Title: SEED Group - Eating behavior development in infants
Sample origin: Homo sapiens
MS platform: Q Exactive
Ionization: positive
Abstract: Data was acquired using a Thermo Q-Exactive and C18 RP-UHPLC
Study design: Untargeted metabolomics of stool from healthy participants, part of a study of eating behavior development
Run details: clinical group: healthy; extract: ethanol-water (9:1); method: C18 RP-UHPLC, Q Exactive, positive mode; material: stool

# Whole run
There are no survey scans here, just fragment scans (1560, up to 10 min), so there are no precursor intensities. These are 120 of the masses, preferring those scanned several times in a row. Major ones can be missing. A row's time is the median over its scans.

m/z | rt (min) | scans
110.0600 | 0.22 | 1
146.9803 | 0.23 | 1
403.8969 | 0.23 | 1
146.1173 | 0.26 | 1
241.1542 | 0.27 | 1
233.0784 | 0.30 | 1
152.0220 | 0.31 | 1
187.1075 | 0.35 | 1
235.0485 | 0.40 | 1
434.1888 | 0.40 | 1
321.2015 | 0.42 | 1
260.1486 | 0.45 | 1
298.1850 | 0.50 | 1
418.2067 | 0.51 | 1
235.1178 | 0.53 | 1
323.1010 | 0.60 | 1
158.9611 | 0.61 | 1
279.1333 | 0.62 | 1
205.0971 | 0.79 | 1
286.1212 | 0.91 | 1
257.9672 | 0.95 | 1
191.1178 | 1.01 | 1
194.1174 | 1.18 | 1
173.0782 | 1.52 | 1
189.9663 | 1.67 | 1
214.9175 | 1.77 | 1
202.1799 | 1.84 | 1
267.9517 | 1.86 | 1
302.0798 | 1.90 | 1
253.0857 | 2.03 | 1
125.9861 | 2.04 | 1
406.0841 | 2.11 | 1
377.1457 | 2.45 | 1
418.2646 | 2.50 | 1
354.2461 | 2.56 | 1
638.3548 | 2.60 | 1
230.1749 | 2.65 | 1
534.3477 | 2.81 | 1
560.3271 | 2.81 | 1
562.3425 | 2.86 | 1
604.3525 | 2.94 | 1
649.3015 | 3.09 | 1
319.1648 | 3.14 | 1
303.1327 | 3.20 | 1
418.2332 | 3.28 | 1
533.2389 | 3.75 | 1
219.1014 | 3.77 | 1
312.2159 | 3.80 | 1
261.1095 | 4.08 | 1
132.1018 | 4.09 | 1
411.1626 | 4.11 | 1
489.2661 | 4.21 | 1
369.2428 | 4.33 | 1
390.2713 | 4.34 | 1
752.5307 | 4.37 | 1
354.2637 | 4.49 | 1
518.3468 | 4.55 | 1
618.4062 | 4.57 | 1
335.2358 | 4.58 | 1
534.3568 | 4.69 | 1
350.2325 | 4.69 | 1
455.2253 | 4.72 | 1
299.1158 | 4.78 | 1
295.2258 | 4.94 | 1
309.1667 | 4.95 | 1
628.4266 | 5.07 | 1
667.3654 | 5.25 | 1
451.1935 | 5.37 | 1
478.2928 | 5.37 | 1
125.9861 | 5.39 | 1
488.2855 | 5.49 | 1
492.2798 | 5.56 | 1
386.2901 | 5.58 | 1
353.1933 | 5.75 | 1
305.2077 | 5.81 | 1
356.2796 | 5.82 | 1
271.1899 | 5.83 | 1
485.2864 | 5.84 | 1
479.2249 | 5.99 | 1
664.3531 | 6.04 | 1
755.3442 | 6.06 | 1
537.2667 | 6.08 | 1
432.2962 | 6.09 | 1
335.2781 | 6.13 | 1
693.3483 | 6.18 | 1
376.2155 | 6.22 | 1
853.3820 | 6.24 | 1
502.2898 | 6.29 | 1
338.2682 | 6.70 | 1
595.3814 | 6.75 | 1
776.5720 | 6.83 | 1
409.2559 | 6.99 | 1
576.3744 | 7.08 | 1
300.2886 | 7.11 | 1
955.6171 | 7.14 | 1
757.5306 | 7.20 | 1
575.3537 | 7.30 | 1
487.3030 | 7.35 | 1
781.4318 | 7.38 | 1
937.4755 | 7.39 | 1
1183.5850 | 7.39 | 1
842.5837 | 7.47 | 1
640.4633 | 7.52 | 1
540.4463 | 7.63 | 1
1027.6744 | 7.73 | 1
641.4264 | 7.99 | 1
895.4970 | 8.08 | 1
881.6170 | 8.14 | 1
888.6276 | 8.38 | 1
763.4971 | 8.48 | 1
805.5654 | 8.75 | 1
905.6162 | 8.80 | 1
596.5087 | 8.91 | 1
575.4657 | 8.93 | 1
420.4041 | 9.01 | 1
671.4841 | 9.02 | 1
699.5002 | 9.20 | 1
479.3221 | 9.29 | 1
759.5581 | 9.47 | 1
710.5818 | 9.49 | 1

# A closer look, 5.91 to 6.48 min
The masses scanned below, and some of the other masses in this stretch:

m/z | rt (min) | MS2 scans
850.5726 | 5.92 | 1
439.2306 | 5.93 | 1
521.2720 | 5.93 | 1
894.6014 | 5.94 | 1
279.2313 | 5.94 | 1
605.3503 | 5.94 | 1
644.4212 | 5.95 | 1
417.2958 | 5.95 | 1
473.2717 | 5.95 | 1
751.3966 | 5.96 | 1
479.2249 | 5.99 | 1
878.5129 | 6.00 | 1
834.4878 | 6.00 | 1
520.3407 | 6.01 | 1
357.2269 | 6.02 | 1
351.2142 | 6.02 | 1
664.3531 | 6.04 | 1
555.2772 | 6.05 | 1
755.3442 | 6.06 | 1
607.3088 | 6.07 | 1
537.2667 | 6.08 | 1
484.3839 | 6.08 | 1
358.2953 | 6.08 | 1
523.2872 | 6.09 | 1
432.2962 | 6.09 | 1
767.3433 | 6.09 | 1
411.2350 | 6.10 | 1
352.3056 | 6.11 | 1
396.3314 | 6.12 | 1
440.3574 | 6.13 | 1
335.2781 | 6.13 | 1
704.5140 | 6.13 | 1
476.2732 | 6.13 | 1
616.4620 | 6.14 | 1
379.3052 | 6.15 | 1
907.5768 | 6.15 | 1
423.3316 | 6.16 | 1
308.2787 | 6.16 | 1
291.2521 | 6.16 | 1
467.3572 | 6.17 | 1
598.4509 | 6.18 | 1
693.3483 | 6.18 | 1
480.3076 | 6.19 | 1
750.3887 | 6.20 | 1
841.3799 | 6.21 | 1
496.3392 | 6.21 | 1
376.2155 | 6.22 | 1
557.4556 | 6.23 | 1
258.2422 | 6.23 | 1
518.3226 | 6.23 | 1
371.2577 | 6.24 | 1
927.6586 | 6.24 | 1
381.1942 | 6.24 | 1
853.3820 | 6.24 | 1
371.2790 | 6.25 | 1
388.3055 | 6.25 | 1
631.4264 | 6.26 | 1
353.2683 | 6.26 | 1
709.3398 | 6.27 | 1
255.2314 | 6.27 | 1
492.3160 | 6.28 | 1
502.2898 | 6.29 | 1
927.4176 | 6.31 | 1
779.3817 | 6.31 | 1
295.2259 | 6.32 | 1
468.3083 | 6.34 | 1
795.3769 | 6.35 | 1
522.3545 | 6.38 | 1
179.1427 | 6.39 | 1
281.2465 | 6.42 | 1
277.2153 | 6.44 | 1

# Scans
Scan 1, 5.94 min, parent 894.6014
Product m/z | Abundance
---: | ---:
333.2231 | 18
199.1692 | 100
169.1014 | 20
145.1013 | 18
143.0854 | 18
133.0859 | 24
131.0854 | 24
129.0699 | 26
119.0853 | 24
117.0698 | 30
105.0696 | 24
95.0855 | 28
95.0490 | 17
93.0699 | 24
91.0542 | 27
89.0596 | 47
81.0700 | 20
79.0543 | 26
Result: Small ions: 169.1014 C13H13+, 145.1013 C11H13+, 143.0854 C11H11+, 131.0854 C10H11+, 129.0699 C10H9+, 119.0853 C9H11+, 117.0698 C9H9+, 105.0696 C8H9+, 95.0855 C7H11+, 93.0699 C7H9+, 91.0542 C7H7+, 89.0596 C4H9O2+, 81.0700 C6H9+, 79.0543 C6H7+. No confident formula. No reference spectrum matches.

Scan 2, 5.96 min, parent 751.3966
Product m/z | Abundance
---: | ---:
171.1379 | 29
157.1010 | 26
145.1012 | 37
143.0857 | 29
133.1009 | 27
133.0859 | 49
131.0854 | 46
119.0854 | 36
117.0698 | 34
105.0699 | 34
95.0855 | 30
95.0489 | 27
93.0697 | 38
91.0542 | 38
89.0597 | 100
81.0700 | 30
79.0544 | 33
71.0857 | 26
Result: Small ions: 171.1379 C10H19O2+, 157.1010 C12H13+, 145.1012 C11H13+, 143.0857 C11H11+, 131.0854 C10H11+, 119.0854 C9H11+, 117.0698 C9H9+, 105.0699 C8H9+, 95.0855 C7H11+, 93.0697 C7H9+, 91.0542 C7H7+, 89.0597 C4H9O2+, 81.0700 C6H9+, 79.0544 C6H7+, 71.0857 C5H11+. Ranked ion formulas (unconfirmed): C32H63O19+ 0.21. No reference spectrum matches.

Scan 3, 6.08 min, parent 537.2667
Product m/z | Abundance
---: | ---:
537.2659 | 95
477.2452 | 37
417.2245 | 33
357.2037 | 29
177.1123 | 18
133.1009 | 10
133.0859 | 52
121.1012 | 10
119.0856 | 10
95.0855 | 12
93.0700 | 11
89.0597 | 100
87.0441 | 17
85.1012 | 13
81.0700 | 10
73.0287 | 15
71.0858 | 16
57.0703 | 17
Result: C26H42NaO10+; most likely C26H42O10 as [M+Na]+. No structure assigned. Confidence 0.97.
Annotated peaks:
57.0703 = C4H9+
71.0858 = C5H11+
73.0287 = C3H5O2+
81.0700 = C6H9+
85.1012 = C6H13+
87.0441 = C4H7O2+
89.0597 = C4H9O2+
93.0700 = C7H9+
95.0855 = C7H11+
119.0856 = C9H11+
121.1012 = C9H13+
177.1123 = C8H17O4+
357.2037 = C20H30NaO4+
417.2245 = C22H34NaO6+
477.2452 = C24H38NaO8+ loss of C2H4O2
537.2659 = C26H42NaO10+ precursor

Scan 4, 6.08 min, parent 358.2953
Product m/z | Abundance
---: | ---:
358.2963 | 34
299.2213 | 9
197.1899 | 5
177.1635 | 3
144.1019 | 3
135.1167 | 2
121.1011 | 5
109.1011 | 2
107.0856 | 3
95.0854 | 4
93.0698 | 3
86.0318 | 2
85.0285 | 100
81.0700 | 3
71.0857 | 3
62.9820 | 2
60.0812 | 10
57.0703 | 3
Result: Lipid: CAR 13:0 (C20H39NO4, [M+H]+). Branching and the place of the chain on the backbone are not determined.
Annotated peaks:
60.0812 = C3H10N+
85.0285 = C4H5O2+
95.0854 = C7H11+
121.1011 = C9H13+
197.1899 = C13H25O+
299.2213 = C17H31O4+ loss of C3H9N
358.2963 = C20H40NO4+ precursor

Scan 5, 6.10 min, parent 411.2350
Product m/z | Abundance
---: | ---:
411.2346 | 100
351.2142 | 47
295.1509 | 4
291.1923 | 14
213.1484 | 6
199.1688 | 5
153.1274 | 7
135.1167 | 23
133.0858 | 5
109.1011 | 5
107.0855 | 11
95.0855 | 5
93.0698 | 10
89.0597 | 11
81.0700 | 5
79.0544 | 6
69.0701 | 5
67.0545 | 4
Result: C20H36NaO7+; most likely C20H36O7 as [M+Na]+. No structure assigned. Confidence 0.99.
Annotated peaks:
67.0545 = C5H7+
69.0701 = C5H9+
79.0544 = C6H7+
81.0700 = C6H9+
89.0597 = C4H9O2+
93.0698 = C7H9+
95.0855 = C7H11+
107.0855 = C8H11+
109.1011 = C8H13+
135.1167 = C10H15+
153.1274 = C10H17O+
199.1688 = C12H23O2+
213.1484 = C12H21O3+
291.1923 = C16H28NaO3+
295.1509 = C14H24NaO5+
351.2142 = C18H32NaO5+ loss of C2H4O2
411.2346 = C20H36NaO7+ precursor

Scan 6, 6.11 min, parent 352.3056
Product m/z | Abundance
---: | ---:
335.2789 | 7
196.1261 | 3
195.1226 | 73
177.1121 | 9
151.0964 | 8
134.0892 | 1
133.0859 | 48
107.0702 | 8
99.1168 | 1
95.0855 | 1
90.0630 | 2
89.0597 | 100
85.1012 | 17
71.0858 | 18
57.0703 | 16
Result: C18H42NO5+; most likely C18H38O5 as [M+NH4]+. No structure assigned. Confidence 0.97. Likely class: Organooxygen compounds.
Ranked candidates for C18H38O5 [M+NH4]+:
2-[2-[2-(2-decoxyethoxy)ethoxy]ethoxy]ethanol, CCCCCCCCCCOCCOCCOCCOCCO: 0.37
2-[2-[2-[2-(8-methylnonoxy)ethoxy]ethoxy]ethoxy]ethanol, CC(C)CCCCCCCOCCOCCOCCOCCO: 0.05
something else: 0.58
Annotated peaks:
57.0703 = C4H9+
71.0858 = C5H11+
85.1012 = C6H13+
107.0702 = C4H11O3+
151.0964 = C6H15O4+
195.1226 = C8H19O5+
335.2789 = C18H39O5+ loss of NH3

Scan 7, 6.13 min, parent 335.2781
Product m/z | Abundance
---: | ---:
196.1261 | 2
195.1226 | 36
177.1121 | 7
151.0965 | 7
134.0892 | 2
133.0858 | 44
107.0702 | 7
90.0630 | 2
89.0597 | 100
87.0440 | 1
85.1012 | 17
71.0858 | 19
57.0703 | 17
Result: Elutes with scan 6, and together they fit one molecule, C18H38O5, as [M+NH4]+ there and [M+H]+ here. Tentatively 2-[2-[2-(2-decoxyethoxy)ethoxy]ethoxy]ethanol, CCCCCCCCCCOCCOCCOCCOCCO or a related isomer (C18H38O5, [M+H]+). Confidence 0.70. Likely class: Organooxygen compounds.
Annotated peaks:
57.0703 = C4H9+
71.0858 = C5H11+
85.1012 = C6H13+
107.0702 = C4H11O3+
151.0965 = C6H15O4+
195.1226 = C8H19O5+

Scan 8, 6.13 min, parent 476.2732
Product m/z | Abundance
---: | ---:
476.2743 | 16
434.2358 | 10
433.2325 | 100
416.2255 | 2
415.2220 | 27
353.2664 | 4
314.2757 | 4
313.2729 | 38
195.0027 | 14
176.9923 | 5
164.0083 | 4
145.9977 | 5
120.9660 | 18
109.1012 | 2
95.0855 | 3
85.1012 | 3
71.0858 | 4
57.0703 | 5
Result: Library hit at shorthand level: LPE 16:0 | C21H44NO7P | [M+Na]+. The spectrum gives chain length, not branching or attachment site. Class: lysophosphatidylethanolamine.
Annotated peaks:
57.0703 = C4H9+
71.0858 = C5H11+
85.1012 = C6H13+
95.0855 = C7H11+
109.1012 = C8H13+
145.9977 = C2H6NNaO3P+
164.0083 = C2H8NNaO4P+
176.9923 = C3H7NaO5P+
195.0027 = C3H9NaO6P+
313.2729 = C19H37O3+
353.2664 = C19H38NaO4+
415.2220 = C19H37NaO6P+ loss of C2H7NO
433.2325 = C19H39NaO7P+ loss of C2H5N
476.2743 = C21H44NNaO7P+ precursor

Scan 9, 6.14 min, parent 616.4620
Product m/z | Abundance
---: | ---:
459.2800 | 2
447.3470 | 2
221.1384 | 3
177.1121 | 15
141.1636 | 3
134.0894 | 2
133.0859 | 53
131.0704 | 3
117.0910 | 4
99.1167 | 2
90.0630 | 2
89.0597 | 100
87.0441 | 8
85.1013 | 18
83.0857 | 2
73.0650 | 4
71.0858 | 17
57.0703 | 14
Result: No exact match. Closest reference: Polidocanol, CCCCCCCCCCCCOCCOCCOCCOCCOCCOCCOCCOCCOCCO ([M+NH4]+ 600.4681), shifted by +15.9949 (+O). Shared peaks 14, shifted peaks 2. Likely C30H62O11, observed as [M+NH4]+. Reads as an extra oxygen (hydroxylated or oxidized form). The formula is firmer than the structure.
Annotated peaks:
57.0703 = C4H9+
71.0858 = C5H11+
73.0650 = C4H9O+
83.0857 = C6H11+
85.1013 = C6H13+
87.0441 = C4H7O2+
89.0597 = C4H9O2+
99.1167 = C7H15+
117.0910 = C6H13O2+
131.0704 = C6H11O3+
177.1121 = C8H17O4+
221.1384 = C10H21O5+

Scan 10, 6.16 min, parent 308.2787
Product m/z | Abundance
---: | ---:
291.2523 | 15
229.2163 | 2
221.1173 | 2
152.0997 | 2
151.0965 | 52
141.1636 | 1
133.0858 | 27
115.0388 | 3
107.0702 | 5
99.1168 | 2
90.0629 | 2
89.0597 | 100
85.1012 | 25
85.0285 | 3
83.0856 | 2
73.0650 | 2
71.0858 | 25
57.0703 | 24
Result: C16H38NO4+; most likely C16H34O4 as [M+NH4]+. No structure assigned. Confidence 0.97. Likely class: Organooxygen compounds.
Ranked candidates for C16H34O4 [M+NH4]+:
2-[2-(2-decoxyethoxy)ethoxy]ethanol, CCCCCCCCCCOCCOCCOCCO: 0.49
2-[2-[2-(8-methylnonoxy)ethoxy]ethoxy]ethanol, CC(C)CCCCCCCOCCOCCOCCO: 0.14
2-[2-[2-(3-methylnonoxy)ethoxy]ethoxy]ethanol, CCCCCCC(C)CCOCCOCCOCCO: 0.06
2-[2-[2-(7-methylnonoxy)ethoxy]ethoxy]ethanol, CCC(C)CCCCCCOCCOCCOCCO: 0.04
something else: 0.27
Annotated peaks:
57.0703 = C4H9+
71.0858 = C5H11+
85.1012 = C6H13+
107.0702 = C4H11O3+
151.0965 = C6H15O4+
291.2523 = C16H35O4+ loss of NH3

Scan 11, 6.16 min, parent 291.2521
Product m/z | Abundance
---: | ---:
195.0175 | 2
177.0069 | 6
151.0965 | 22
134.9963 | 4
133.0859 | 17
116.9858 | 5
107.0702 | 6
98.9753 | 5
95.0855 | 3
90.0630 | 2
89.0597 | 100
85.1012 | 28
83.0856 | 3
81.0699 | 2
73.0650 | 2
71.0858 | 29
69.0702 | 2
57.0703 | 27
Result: Elutes with scan 10, and together they fit one molecule, C16H34O4, as [M+NH4]+ there and [M+H]+ here. Tentatively 2-[2-(2-decoxyethoxy)ethoxy]ethanol, CCCCCCCCCCOCCOCCOCCO or a related isomer (C16H34O4, [M+H]+). Confidence 0.70. Likely class: Organooxygen compounds.
Annotated peaks:
57.0703 = C4H9+
71.0858 = C5H11+
85.1012 = C6H13+
107.0702 = C4H11O3+
151.0965 = C6H15O4+

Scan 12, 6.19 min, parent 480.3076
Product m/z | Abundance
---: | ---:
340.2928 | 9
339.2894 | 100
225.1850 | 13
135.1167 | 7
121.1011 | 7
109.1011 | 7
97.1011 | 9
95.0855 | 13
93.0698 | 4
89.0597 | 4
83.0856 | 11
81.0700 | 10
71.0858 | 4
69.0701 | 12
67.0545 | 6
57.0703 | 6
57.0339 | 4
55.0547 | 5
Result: lysophosphatidylethanolamine; LPE 18:1; C23H46NO7P; [M+H]+.
Annotated peaks:
55.0547 = C4H7+
57.0339 = C3H5O+
57.0703 = C4H9+
67.0545 = C5H7+
69.0701 = C5H9+
81.0700 = C6H9+
83.0856 = C6H11+
93.0698 = C7H9+
95.0855 = C7H11+
97.1011 = C7H13+
109.1011 = C8H13+
121.1011 = C9H13+
135.1167 = C10H15+
225.1850 = C14H25O2+
339.2894 = C21H39O3+

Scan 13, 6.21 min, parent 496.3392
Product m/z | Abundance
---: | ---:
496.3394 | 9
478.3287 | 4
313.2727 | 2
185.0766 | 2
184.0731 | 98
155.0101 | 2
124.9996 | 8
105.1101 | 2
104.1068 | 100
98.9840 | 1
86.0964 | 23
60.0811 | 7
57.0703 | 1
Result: Lipid: LPC 16:0 (C24H50NO7P, [M+H]+).
Annotated peaks:
60.0811 = C3H10N+
86.0964 = C5H12N+
104.1068 = C5H14NO+
124.9996 = C2H6O4P+
184.0731 = C5H15NO4P+
478.3287 = C24H49NO6P+ loss of H2O
496.3394 = C24H51NO7P+ precursor

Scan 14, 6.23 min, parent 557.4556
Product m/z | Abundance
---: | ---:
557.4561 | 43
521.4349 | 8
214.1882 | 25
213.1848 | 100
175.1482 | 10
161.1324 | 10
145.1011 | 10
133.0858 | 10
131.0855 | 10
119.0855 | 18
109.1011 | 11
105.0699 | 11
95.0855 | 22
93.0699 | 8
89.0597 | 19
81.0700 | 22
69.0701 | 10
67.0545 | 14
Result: Ion formula probably C36H61O4+. Confidence 0.78.
Annotated peaks:
67.0545 = C5H7+
69.0701 = C5H9+
81.0700 = C6H9+
93.0699 = C7H9+
95.0855 = C7H11+
105.0699 = C8H9+
109.1011 = C8H13+
119.0855 = C9H11+
131.0855 = C10H11+
145.1011 = C11H13+
161.1324 = C12H17+
175.1482 = C13H19+
213.1848 = C13H25O2+
521.4349 = C36H57O2+ loss of 2 H2O
557.4561 = C36H61O4+ precursor

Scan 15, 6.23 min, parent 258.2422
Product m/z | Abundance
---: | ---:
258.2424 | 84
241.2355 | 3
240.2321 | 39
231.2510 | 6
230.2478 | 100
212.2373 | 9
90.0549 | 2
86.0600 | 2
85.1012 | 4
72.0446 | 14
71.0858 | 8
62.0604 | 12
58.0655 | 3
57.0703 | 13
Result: C15H32NO2+; most likely C15H31NO2 as [M+H]+. No structure assigned. Confidence 0.93.
Ranked candidates for C15H31NO2 [M+H]+:
CCCCCCCCCCCCN(C=O)CCO (in silico): 0.20
something else: 0.80
Annotated peaks:
57.0703 = C4H9+
62.0604 = C2H8NO+
71.0858 = C5H11+
72.0446 = C3H6NO+
212.2373 = C14H30N+ loss of CH2O2
230.2478 = C14H32NO+ loss of CO
240.2321 = C15H30NO+ loss of H2O
258.2424 = C15H32NO2+ precursor

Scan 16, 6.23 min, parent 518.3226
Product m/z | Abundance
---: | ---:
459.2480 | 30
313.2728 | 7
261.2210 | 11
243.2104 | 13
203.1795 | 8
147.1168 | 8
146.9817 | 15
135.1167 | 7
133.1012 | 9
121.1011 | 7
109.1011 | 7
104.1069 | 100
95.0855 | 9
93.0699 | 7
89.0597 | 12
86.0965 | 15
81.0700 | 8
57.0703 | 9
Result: Comes out with scan 13, and together they fit one molecule, C24H50NO7P, as [M+H]+ there and [M+Na]+ here. Level 3: C24H50NO7P | [M+Na]+ | LPC 16:0 or isomer. Branching and the place of the chain on the backbone are not determined.
Annotated peaks:
57.0703 = C4H9+
81.0700 = C6H9+
86.0965 = C5H12N+
93.0699 = C7H9+
95.0855 = C7H11+
104.1069 = C5H14NO+
109.1011 = C8H13+
121.1011 = C9H13+
135.1167 = C10H15+
146.9817 = C2H5NaO4P+
313.2728 = C19H37O3+
459.2480 = C21H41NaO7P+ loss of C3H9N

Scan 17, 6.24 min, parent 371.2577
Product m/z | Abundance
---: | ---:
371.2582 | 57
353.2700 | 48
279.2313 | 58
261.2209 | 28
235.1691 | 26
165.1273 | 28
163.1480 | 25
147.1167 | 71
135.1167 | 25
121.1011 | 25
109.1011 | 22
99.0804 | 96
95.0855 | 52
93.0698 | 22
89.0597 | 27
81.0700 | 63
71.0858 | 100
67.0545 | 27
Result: Ion formula probably C24H35O3+. Possibly formed in the source. Confidence 0.53.
Annotated peaks:
67.0545 = C5H7+
71.0858 = C5H11+
81.0700 = C6H9+
93.0698 = C7H9+
95.0855 = C7H11+
99.0804 = C6H11O+
109.1011 = C8H13+
121.1011 = C9H13+
135.1167 = C10H15+
147.1167 = C11H15+
163.1480 = C12H19+
165.1273 = C11H17O+
235.1691 = C15H23O2+
261.2209 = C18H29O+
279.2313 = C18H31O2+ loss of C6H4O
371.2582 = C24H35O3+ precursor

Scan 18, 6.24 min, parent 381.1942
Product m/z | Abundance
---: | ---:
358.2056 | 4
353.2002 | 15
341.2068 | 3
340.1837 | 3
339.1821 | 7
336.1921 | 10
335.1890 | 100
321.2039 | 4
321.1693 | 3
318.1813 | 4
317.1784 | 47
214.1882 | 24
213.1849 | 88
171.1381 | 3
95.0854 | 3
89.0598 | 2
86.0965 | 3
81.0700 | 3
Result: Neutral losses: CO to 353.2002, CH2O2 to 335.1890, CH2O2 + H2O to 317.1784. Ranked ion formulas (unconfirmed): C18H29N4O3S+ 0.14; C19H30N2O4P+ 0.09. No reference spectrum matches.

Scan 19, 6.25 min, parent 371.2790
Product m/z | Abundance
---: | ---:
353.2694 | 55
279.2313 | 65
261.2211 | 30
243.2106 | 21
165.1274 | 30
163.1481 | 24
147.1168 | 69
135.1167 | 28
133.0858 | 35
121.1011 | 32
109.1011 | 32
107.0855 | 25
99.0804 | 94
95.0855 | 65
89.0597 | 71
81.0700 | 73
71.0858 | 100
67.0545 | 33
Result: A weak lead: MG 18:2;O, C21H38O5, [M+H]+. Confidence 0.70.
Annotated peaks:
67.0545 = C5H7+
71.0858 = C5H11+
81.0700 = C6H9+
95.0855 = C7H11+
99.0804 = C6H11O+
107.0855 = C8H11+
109.1011 = C8H13+
121.1011 = C9H13+
135.1167 = C10H15+
147.1168 = C11H15+
163.1481 = C12H19+
165.1274 = C11H17O+
243.2106 = C18H27+
261.2211 = C18H29O+
279.2313 = C18H31O2+ loss of C3H8O3
353.2694 = C21H37O4+ loss of H2O

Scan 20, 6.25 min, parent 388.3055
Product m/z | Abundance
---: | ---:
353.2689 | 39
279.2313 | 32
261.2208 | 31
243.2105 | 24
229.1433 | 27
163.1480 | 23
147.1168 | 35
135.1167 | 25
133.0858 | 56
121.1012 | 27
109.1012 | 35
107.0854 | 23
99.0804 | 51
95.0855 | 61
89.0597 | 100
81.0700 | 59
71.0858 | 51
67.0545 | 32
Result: Appears at about the same time as scan 19, and the two masses fit one molecule, C21H38O5, as [M+H]+ there and [M+NH4]+ here. That would make the ion C21H42NO5+.
Annotated peaks:
67.0545 = C5H7+
71.0858 = C5H11+
81.0700 = C6H9+
95.0855 = C7H11+
99.0804 = C6H11O+
107.0854 = C8H11+
109.1012 = C8H13+
121.1012 = C9H13+
135.1167 = C10H15+
147.1168 = C11H15+
163.1480 = C12H19+
229.1433 = C12H21O4+
243.2105 = C18H27+
261.2208 = C18H29O+
279.2313 = C18H31O2+
353.2689 = C21H37O4+ loss of H2O + NH3

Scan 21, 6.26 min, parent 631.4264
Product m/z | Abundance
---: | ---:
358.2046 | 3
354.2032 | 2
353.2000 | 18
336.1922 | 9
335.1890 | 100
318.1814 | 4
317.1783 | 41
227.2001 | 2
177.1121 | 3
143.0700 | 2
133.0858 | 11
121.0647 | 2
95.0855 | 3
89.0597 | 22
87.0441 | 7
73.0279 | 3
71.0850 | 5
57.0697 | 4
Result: Small ions: 89.0597 C4H9O2+, 87.0441 C4H7O2+, 71.0850 C5H11+. No confident formula. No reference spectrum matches.

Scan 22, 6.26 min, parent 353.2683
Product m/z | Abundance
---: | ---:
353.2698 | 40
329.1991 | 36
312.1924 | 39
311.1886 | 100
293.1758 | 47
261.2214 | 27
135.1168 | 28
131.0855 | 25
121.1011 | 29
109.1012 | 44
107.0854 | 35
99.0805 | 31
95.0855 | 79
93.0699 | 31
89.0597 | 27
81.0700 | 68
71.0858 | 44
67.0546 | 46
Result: Comes out with scan 19, and together they fit one molecule, C21H38O5, as [M+H]+ there and [M+H-H2O]+ here. So this ion is probably C21H37O4+.
Annotated peaks:
67.0546 = C5H7+
71.0858 = C5H11+
81.0700 = C6H9+
93.0699 = C7H9+
95.0855 = C7H11+
99.0805 = C6H11O+
107.0854 = C8H11+
109.1012 = C8H13+
121.1011 = C9H13+
131.0855 = C10H11+
135.1168 = C10H15+
261.2214 = C18H29O+ loss of C3H8O3
353.2698 = C21H37O4+ precursor

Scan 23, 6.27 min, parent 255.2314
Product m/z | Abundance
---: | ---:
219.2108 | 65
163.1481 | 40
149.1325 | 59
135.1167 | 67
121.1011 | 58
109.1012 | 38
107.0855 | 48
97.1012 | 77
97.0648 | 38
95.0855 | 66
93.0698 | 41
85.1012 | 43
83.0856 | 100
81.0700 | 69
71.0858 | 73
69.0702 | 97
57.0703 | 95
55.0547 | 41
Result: The ion is C16H31O2+. Confidence 1.00. Likely class: Fatty Acyls.
Annotated peaks:
55.0547 = C4H7+
57.0703 = C4H9+
69.0702 = C5H9+
71.0858 = C5H11+
81.0700 = C6H9+
83.0856 = C6H11+
85.1012 = C6H13+
93.0698 = C7H9+
95.0855 = C7H11+
97.0648 = C6H9O+
97.1012 = C7H13+
107.0855 = C8H11+
109.1012 = C8H13+
121.1011 = C9H13+
135.1167 = C10H15+
219.2108 = C16H27+ loss of 2 H2O

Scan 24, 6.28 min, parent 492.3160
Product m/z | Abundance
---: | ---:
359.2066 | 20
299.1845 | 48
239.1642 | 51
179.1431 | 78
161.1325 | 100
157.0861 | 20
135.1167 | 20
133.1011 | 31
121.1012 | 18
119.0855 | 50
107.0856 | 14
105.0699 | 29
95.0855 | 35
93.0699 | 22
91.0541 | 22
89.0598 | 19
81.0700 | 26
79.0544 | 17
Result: C24H46NO9+; most likely C24H42O9 as [M+NH4]+. No structure assigned. Confidence 0.96.
Annotated peaks:
79.0544 = C6H7+
81.0700 = C6H9+
89.0598 = C4H9O2+
91.0541 = C7H7+
93.0699 = C7H9+
95.0855 = C7H11+
105.0699 = C8H9+
107.0856 = C8H11+
119.0855 = C9H11+
121.1012 = C9H13+
135.1167 = C10H15+
157.0861 = C8H13O3+
161.1325 = C12H17+
179.1431 = C12H19O+
239.1642 = C14H23O3+
299.1845 = C16H27O5+
359.2066 = C18H31O7+

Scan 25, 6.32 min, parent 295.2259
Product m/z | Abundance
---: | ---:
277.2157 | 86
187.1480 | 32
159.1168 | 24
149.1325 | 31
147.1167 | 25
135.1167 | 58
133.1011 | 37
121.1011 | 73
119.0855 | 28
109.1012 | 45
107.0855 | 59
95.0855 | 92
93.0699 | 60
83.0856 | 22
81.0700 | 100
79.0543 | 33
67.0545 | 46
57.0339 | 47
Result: The ion is C18H31O3+. Confidence 1.00.
Annotated peaks:
57.0339 = C3H5O+
67.0545 = C5H7+
79.0543 = C6H7+
81.0700 = C6H9+
83.0856 = C6H11+
93.0699 = C7H9+
95.0855 = C7H11+
107.0855 = C8H11+
109.1012 = C8H13+
119.0855 = C9H11+
121.1011 = C9H13+
135.1167 = C10H15+
147.1167 = C11H15+
149.1325 = C11H17+
159.1168 = C12H15+
277.2157 = C18H29O2+ loss of H2O

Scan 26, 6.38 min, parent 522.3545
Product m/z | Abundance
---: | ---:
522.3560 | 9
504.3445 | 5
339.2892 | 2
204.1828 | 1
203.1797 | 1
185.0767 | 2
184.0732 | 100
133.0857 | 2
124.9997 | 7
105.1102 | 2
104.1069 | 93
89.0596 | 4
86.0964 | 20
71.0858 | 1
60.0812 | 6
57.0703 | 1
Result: LPC 18:1, C26H52NO7P, [M+H]+; lysophosphatidylcholine by its class-specific fragments.
Annotated peaks:
60.0812 = C3H10N+
86.0964 = C5H12N+
104.1069 = C5H14NO+
124.9997 = C2H6O4P+
184.0732 = C5H15NO4P+
504.3445 = C26H51NO6P+ loss of H2O
522.3560 = C26H53NO7P+ precursor

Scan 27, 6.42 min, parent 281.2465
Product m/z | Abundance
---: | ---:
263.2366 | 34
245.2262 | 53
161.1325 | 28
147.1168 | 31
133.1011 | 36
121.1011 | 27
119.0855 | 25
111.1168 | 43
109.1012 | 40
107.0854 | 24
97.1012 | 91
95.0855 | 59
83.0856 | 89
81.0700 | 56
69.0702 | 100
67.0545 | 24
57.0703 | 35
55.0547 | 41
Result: The ion is C18H33O2+. Confidence 1.00. Likely class: Fatty Acyls.
Annotated peaks:
55.0547 = C4H7+
57.0703 = C4H9+
67.0545 = C5H7+
69.0702 = C5H9+
81.0700 = C6H9+
83.0856 = C6H11+
95.0855 = C7H11+
97.1012 = C7H13+
107.0854 = C8H11+
109.1012 = C8H13+
111.1168 = C8H15+
119.0855 = C9H11+
121.1011 = C9H13+
147.1168 = C11H15+
245.2262 = C18H29+ loss of 2 H2O
263.2366 = C18H31O+ loss of H2O

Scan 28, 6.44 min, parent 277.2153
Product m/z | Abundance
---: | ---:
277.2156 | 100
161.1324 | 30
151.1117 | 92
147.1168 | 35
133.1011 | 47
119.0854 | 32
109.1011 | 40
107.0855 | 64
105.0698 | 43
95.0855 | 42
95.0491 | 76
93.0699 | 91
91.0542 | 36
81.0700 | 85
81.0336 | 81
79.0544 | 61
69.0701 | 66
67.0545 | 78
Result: The ion is C18H29O2+. Confidence 1.00.
Annotated peaks:
67.0545 = C5H7+
69.0701 = C5H9+
79.0544 = C6H7+
81.0336 = C5H5O+
81.0700 = C6H9+
91.0542 = C7H7+
93.0699 = C7H9+
95.0491 = C6H7O+
95.0855 = C7H11+
105.0698 = C8H9+
107.0855 = C8H11+
109.1011 = C8H13+
119.0854 = C9H11+
147.1168 = C11H15+
151.1117 = C10H15O+
161.1324 = C12H17+
277.2156 = C18H29O2+ precursor

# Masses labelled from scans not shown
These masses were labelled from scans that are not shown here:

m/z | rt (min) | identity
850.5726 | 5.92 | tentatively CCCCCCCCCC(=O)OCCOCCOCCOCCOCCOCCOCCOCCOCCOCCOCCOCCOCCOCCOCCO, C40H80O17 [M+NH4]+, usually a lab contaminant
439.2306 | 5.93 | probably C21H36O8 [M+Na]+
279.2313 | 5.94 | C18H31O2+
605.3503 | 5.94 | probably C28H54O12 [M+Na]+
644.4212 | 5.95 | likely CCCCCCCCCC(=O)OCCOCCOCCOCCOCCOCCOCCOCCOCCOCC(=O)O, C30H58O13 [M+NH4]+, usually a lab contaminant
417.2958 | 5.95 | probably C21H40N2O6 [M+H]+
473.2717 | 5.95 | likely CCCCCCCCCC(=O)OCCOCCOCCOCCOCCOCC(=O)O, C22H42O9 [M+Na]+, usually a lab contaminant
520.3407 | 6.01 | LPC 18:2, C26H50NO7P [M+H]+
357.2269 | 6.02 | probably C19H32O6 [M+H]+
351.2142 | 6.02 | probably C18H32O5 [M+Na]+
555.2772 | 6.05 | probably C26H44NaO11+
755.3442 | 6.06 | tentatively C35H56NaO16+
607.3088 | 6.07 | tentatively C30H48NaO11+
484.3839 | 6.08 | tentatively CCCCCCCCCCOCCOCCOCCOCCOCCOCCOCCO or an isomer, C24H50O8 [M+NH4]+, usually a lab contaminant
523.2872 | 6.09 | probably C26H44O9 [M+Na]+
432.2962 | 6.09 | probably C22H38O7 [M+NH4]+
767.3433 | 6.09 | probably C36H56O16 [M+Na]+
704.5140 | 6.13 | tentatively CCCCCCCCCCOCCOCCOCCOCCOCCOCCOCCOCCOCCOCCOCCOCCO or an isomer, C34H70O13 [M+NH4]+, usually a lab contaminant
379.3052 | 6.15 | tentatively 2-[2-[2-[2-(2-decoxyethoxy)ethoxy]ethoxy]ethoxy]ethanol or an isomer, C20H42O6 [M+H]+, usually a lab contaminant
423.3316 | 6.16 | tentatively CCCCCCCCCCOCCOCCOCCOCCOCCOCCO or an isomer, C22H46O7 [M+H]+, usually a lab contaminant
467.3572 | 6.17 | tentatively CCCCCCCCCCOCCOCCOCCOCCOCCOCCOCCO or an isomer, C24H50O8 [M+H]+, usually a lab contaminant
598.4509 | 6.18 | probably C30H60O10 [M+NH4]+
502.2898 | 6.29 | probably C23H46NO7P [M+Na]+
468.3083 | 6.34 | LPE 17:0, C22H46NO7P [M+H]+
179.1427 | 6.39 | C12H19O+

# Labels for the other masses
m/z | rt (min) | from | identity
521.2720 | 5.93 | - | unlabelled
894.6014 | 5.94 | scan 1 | unlabelled
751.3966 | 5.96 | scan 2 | unlabelled
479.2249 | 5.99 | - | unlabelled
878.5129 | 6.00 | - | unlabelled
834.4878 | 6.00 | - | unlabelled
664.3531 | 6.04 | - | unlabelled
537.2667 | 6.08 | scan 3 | probably C26H42O10 [M+Na]+
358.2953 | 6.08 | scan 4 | CAR 13:0, C20H39NO4 [M+H]+
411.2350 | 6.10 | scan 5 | probably C20H36O7 [M+Na]+
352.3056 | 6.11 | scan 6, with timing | probably [M+NH4]+ of the molecule that gives 335.2781 (C18H38O5), usually a lab contaminant
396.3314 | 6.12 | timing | probably [M+NH4]+ of the molecule that gives 379.3052 (C20H42O6), usually a lab contaminant
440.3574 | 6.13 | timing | probably [M+NH4]+ of the molecule that gives 423.3316 (tentatively CCCCCCCCCCOCCOCCOCCOCCOCCOCCO or an isomer), usually a lab contaminant
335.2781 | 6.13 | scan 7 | tentatively 2-[2-[2-(2-decoxyethoxy)ethoxy]ethoxy]ethanol or an isomer, C18H38O5 [M+H]+, usually a lab contaminant
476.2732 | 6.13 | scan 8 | putatively LPE 16:0, C21H44NO7P [M+Na]+
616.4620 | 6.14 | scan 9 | probably C30H62O11 [M+NH4]+, in a PEG-type series, so probably a contaminant
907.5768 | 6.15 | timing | probably [2M+H]+ of the molecule that gives 476.2732 (putatively LPE 16:0)
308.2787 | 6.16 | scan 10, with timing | probably [M+NH4]+ of the molecule that gives 291.2521 (tentatively 2-[2-(2-decoxyethoxy)ethoxy]ethanol or an isomer), usually a lab contaminant
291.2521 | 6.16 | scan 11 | tentatively 2-[2-(2-decoxyethoxy)ethoxy]ethanol or an isomer, C16H34O4 [M+H]+, usually a lab contaminant
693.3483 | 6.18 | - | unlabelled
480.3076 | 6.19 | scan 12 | LPE 18:1, C23H46NO7P [M+H]+
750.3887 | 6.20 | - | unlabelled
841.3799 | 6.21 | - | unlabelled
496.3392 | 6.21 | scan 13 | LPC 16:0, C24H50NO7P [M+H]+
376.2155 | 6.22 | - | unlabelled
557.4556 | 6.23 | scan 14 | tentatively C36H61O4+
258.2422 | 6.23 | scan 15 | probably C15H31NO2 [M+H]+
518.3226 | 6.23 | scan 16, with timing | probably [M+Na]+ of the molecule that gives 496.3392 (LPC 16:0)
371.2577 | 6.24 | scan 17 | tentatively C24H35O3+
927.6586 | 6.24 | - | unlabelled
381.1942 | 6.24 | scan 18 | unlabelled
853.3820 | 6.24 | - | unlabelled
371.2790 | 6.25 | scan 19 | tentatively MG 18:2;O, C21H38O5 [M+H]+
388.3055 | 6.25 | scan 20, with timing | probably [M+NH4]+ of the molecule that gives 371.2790 (tentatively MG 18:2;O)
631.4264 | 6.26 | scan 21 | unlabelled
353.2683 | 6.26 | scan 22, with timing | probably [M+H-H2O]+ of the molecule that gives 371.2790 (tentatively MG 18:2;O)
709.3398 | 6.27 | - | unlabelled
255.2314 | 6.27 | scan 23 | C16H31O2+
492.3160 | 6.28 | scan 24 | probably C24H42O9 [M+NH4]+
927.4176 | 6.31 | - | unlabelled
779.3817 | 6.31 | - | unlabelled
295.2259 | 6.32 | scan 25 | C18H31O3+
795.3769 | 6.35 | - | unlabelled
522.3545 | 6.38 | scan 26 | LPC 18:1, C26H52NO7P [M+H]+
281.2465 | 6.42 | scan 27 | C18H33O2+
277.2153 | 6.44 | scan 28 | C18H29O2+

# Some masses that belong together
- At 6.13 min, 2 masses probably come from one molecule, tentatively 2-[2-[2-(2-decoxyethoxy)ethoxy]ethoxy]ethanol or an isomer (C18H38O5), usually a lab contaminant: 335.2781 [M+H]+ and 352.3056 [M+NH4]+.
- At 6.13 min, 2 masses probably come from one molecule, putatively LPE 16:0 (C21H44NO7P): 476.2732 [M+Na]+ and 907.5768 [2M+H]+.
- At 6.15 min, 2 masses probably come from one molecule, tentatively 2-[2-[2-[2-(2-decoxyethoxy)ethoxy]ethoxy]ethoxy]ethanol or an isomer (C20H42O6), usually a lab contaminant: 379.3052 [M+H]+ and 396.3314 [M+NH4]+.
- At 6.16 min, 2 masses probably come from one molecule, tentatively CCCCCCCCCCOCCOCCOCCOCCOCCOCCO or an isomer (C22H46O7), usually a lab contaminant: 423.3316 [M+H]+ and 440.3574 [M+NH4]+.
- At 6.16 min, 2 masses probably come from one molecule, tentatively 2-[2-(2-decoxyethoxy)ethoxy]ethanol or an isomer (C16H34O4), usually a lab contaminant: 291.2521 [M+H]+ and 308.2787 [M+NH4]+.
- At 6.21 min, 2 masses probably come from one molecule, LPC 16:0 (C24H50NO7P): 496.3392 [M+H]+ and 518.3226 [M+Na]+.
- At 6.25 min, 3 masses probably come from one molecule, tentatively MG 18:2;O (C21H38O5): 371.2790 [M+H]+, 388.3055 [M+NH4]+ and 353.2683 [M+H-H2O]+.